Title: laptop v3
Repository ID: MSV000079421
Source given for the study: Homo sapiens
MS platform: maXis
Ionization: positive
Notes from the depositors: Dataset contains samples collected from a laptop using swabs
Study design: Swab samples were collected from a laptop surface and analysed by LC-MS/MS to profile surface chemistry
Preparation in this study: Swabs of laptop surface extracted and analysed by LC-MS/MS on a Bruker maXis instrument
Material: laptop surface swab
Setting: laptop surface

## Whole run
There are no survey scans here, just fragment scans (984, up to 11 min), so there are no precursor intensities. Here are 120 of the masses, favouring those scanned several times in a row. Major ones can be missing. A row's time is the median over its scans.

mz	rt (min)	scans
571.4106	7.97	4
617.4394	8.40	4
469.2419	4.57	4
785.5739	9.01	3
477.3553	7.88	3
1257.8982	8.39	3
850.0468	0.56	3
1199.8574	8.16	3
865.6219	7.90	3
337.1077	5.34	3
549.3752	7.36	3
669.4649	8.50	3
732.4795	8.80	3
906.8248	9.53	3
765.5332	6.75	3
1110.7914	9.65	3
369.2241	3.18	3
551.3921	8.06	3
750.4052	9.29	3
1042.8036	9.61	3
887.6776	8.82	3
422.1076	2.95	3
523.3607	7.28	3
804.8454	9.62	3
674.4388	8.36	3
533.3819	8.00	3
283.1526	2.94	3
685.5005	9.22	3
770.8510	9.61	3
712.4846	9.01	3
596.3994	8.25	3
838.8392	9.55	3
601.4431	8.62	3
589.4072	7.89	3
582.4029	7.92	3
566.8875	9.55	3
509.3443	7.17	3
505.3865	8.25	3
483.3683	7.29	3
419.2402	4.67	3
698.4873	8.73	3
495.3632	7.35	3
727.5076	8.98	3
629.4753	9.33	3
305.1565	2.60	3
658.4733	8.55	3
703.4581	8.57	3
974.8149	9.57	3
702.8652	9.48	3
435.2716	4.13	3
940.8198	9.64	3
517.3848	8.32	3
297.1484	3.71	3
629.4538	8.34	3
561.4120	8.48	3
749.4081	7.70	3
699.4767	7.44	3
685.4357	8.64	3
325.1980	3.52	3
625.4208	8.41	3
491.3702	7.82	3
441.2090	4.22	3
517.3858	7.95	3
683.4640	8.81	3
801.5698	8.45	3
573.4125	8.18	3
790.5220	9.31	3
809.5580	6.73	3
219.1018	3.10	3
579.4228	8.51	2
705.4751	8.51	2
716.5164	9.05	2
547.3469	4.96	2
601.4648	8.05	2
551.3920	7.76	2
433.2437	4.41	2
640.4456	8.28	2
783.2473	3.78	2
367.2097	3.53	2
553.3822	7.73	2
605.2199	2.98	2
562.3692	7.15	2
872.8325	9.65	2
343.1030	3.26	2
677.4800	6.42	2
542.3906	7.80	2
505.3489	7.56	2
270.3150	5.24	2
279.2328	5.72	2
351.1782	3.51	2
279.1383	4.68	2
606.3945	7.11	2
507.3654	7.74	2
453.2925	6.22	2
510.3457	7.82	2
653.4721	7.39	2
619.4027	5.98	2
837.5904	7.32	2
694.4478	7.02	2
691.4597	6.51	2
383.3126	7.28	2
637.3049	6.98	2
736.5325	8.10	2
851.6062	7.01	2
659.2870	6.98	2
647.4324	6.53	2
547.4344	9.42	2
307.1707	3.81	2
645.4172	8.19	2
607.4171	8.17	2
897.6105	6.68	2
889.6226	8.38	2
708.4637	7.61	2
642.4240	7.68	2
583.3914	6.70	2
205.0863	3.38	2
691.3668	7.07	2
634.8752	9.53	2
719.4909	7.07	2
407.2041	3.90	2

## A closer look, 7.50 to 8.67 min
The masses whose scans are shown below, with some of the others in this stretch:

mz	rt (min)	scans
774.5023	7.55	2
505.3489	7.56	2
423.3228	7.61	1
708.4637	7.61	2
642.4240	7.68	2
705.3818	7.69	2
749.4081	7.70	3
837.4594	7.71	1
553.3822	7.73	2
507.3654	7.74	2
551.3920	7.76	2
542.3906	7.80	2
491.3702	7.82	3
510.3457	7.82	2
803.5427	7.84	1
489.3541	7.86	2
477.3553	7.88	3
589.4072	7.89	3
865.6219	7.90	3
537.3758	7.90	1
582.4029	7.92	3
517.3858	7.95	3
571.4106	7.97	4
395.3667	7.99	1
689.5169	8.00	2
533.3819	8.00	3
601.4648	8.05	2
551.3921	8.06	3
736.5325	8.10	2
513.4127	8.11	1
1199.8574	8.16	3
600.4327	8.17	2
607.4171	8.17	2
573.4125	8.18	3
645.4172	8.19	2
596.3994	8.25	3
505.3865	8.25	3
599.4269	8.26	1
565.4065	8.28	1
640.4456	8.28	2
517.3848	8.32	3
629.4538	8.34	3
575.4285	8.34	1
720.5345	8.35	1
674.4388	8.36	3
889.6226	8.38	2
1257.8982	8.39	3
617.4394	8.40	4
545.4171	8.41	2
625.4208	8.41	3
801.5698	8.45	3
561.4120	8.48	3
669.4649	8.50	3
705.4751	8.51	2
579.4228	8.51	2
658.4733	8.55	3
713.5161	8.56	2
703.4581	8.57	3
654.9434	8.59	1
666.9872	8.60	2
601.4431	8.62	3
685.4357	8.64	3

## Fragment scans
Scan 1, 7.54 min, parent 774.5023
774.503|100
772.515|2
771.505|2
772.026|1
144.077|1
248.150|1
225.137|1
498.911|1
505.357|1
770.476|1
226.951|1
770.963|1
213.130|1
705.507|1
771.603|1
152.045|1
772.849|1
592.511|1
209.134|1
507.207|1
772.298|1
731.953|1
Tentative composition C44H73NO8P+. This scan alone may not settle the call.

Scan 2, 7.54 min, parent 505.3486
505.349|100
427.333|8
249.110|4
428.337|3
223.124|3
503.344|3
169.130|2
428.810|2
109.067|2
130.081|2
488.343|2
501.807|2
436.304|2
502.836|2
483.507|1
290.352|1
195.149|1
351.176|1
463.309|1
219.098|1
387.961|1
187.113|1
Tentative composition C30H49O6+. This scan alone may not settle the call.

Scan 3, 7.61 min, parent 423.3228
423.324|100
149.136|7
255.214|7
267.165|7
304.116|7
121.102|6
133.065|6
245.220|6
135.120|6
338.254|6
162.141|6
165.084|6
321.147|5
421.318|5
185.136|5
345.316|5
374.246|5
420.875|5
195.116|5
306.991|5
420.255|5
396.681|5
Tentative composition C27H44NaO2+. Another ion of the same compound would help confirm this.

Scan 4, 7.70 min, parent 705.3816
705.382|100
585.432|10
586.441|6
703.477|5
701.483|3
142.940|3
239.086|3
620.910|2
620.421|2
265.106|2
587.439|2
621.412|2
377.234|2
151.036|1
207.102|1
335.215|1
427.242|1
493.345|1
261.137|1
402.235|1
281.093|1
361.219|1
Tentative composition C36H58NaO12+. This scan alone may not settle the call.

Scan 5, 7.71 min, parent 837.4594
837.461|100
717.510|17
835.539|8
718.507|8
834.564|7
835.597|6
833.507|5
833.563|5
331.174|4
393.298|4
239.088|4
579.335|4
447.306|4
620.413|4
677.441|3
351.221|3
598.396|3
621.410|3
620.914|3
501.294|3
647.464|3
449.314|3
No confident match or formula.

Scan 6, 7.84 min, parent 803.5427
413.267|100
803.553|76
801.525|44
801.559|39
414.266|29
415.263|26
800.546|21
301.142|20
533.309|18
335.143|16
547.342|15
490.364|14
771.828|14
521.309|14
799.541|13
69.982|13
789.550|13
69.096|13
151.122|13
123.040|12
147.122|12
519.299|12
Tentative composition C48H76NaO8+.

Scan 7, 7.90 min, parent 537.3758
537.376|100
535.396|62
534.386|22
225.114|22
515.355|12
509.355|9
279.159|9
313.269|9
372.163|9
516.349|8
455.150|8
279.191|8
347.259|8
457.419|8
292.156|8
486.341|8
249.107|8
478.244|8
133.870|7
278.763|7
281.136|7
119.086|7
Precursor loses SO3 to 457.419. By mass alone: 119.086 C9H11+.

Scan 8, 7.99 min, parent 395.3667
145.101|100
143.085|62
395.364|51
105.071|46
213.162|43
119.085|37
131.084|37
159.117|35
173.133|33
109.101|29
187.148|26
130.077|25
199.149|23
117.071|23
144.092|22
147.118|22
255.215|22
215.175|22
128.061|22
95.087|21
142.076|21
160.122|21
By mass alone: 173.133 C13H17+, 159.117 C12H15+, 145.101 C11H13+, 119.085 C9H11+, 109.101 C8H13+.

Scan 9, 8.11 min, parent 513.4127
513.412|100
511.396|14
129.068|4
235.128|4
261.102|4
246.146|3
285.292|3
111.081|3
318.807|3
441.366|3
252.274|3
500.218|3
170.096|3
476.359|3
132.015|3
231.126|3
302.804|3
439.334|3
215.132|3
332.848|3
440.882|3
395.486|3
By mass alone: 170.096 C12H12N+, 111.081 C7H11O+.

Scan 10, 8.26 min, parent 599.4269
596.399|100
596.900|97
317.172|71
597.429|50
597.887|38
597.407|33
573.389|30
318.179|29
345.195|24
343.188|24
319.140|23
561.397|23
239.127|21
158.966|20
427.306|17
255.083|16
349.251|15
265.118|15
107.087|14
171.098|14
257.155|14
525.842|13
Tentative composition C35H60NaO6+. This scan alone may not settle the call. Much of the strong signal is not assigned to this ion.

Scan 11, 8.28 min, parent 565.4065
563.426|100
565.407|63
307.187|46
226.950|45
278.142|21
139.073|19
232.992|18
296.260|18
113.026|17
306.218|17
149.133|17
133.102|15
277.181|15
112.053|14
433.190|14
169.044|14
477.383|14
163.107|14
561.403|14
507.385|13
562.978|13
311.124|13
By mass alone: 163.107 C6H15N2O3+, 133.102 C10H13+.

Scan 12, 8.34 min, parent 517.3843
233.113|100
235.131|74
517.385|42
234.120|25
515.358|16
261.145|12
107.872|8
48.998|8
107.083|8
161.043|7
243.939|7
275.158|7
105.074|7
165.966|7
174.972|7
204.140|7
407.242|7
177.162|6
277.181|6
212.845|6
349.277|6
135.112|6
Tentative composition C30H54NaO5+. This scan alone may not settle the call.
Peak assignments:
m/z 161.043 C6H9O5+
m/z 233.113 C12H18NaO3+
m/z 235.131 C12H20NaO3+
m/z 261.145 C14H22NaO3+
m/z 277.181 C17H25O3+
m/z 517.385 C30H54NaO5+ precursor

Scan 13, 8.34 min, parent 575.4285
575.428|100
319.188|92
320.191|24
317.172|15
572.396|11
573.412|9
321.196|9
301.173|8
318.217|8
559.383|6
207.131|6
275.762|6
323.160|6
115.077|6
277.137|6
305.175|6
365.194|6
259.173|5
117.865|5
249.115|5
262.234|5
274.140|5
Tentative composition C35H59O6+. This scan alone may not settle the call.

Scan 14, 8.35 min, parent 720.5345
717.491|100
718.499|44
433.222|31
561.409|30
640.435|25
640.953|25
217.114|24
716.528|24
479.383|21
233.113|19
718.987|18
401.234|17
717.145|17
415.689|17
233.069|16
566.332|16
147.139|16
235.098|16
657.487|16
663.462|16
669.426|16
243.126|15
Tentative composition C40H75NNaO8+. Another ion of the same compound would help confirm this.

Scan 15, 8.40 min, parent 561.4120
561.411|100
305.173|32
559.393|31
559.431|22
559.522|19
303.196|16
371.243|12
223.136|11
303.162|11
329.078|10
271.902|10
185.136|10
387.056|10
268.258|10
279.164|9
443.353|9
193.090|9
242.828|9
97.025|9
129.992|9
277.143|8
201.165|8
Tentative composition C34H57O6+. This scan alone may not settle the call.

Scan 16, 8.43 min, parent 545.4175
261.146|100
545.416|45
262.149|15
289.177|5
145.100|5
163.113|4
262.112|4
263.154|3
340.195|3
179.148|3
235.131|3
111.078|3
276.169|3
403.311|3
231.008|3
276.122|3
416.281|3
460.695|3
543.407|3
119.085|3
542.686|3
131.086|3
Tentative composition C32H58NaO5+.
Peak assignments:
m/z 261.146 C14H22NaO3+
m/z 289.177 C16H26NaO3+
m/z 545.416 C32H58NaO5+ precursor

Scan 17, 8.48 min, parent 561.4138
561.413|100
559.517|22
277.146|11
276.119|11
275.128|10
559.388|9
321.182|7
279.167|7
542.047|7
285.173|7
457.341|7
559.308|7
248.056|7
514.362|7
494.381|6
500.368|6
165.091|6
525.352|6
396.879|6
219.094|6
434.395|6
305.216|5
Tentative composition C34H57O6+. This scan alone may not settle the call.

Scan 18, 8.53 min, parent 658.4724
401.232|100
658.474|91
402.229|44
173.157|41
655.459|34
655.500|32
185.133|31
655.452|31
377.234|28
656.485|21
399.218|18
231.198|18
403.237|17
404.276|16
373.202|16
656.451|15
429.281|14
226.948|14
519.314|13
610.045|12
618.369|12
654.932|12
Tentative composition C38H66NaO7+. What was isolated is the M+1 isotope of that ion.

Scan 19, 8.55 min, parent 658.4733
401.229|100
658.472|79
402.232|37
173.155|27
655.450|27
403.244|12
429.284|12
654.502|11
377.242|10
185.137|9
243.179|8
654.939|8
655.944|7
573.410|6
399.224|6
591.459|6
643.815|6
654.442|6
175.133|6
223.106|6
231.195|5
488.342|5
Tentative composition C38H66NaO7+. What was isolated is the M+1 isotope of that ion.

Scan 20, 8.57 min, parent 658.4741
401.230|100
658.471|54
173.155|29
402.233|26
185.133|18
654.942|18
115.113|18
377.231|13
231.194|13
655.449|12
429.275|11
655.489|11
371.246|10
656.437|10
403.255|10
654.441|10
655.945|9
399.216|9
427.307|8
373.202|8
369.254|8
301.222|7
By mass alone: 173.155 C10H21O2+, 115.113 C7H15O+.

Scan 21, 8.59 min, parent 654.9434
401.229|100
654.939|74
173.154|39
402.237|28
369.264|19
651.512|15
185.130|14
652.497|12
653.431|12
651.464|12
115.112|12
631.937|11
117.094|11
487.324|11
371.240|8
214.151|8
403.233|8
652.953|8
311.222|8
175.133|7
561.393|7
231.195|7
By mass alone: 173.154 C10H21O2+, 115.112 C7H15O+.

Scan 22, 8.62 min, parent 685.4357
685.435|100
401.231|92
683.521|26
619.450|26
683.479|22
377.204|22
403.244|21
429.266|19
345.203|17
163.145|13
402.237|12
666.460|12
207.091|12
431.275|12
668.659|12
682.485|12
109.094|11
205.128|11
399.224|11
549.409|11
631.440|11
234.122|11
Composition C42H63NaO4P+; not identified further. Another ion of the same compound would help confirm this.

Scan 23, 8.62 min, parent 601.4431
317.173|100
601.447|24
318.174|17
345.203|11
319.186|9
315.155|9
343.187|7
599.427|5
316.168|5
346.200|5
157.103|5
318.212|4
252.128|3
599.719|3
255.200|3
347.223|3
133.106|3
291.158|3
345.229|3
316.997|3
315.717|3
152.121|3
Tentative composition C37H61O6+. This scan alone may not settle the call.
Peak assignments:
m/z 317.173 C19H25O4+
m/z 601.447 C37H61O6+ precursor

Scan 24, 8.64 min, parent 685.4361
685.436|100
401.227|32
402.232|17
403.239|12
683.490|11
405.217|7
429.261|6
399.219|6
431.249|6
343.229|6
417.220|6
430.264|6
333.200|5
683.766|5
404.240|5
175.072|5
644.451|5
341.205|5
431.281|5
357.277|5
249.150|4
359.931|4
Composition C42H63NaO4P+; not identified further. Another ion of the same compound would help confirm this.

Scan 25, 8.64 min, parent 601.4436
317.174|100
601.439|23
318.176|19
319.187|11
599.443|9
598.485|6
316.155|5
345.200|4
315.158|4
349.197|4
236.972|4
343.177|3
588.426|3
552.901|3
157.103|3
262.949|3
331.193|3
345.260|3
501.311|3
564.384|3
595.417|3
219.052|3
Tentative composition C37H61O6+. This scan alone may not settle the call.
Peak assignments:
m/z 315.158 C19H23O4+
m/z 317.174 C19H25O4+
m/z 601.439 C37H61O6+ precursor

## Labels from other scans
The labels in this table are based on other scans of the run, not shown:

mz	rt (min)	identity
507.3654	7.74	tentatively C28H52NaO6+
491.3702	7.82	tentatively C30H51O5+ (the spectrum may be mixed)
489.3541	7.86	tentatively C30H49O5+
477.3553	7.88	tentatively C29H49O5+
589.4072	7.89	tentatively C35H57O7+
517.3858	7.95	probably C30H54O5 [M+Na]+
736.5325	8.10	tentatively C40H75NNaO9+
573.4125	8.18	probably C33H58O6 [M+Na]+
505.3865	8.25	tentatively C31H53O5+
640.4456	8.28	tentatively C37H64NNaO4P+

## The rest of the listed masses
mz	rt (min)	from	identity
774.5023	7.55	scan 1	tentatively C44H73NO8P+, in a PEG-type series, so probably a contaminant
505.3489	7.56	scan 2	tentatively C30H49O6+
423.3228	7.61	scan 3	tentatively C27H44NaO2+
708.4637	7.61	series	likely a PEG-type polymer or detergent, one of a series with steps of C2H4O
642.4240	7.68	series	likely a PEG-type polymer or detergent, one of a series with steps of C2H4O
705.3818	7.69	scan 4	tentatively C36H58NaO12+
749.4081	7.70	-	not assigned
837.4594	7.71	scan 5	not assigned
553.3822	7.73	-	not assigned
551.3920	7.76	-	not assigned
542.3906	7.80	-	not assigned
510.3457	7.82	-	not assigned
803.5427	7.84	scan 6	tentatively C48H76NaO8+
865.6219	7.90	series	likely a PEG-type polymer or detergent, one of a series with steps of C2H4O
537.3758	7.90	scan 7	not assigned
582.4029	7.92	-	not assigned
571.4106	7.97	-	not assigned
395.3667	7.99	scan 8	not assigned
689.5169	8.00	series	likely a PEG-type polymer or detergent, one of a series with steps of C2H4O
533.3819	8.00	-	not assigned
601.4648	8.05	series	likely a PEG-type polymer or detergent, one of a series with steps of C2H4O
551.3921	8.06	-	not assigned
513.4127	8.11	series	likely a PEG-type polymer or detergent, one of a series with steps of C2H4O
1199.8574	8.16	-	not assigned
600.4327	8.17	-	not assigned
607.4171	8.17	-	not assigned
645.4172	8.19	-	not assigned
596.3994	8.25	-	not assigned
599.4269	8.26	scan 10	tentatively C35H60NaO6+ (the spectrum may be mixed)
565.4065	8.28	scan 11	not assigned
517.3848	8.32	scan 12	tentatively C30H54NaO5+
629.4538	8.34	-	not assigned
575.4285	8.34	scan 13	tentatively C35H59O6+
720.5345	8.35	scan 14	tentatively C40H75NNaO8+
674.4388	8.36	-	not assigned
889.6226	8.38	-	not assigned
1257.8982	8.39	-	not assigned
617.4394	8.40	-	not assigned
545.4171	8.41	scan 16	tentatively C32H58NaO5+
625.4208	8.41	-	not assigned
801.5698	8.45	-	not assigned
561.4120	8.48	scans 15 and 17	tentatively C34H57O6+
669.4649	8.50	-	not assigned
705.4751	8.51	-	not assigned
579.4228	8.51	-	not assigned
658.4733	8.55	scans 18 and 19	perhaps an isotope peak of C38H66NaO7+
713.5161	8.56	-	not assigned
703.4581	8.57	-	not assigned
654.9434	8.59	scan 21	not assigned
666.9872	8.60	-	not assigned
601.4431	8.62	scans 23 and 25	tentatively C37H61O6+
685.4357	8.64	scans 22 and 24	probably C42H63NaO4P+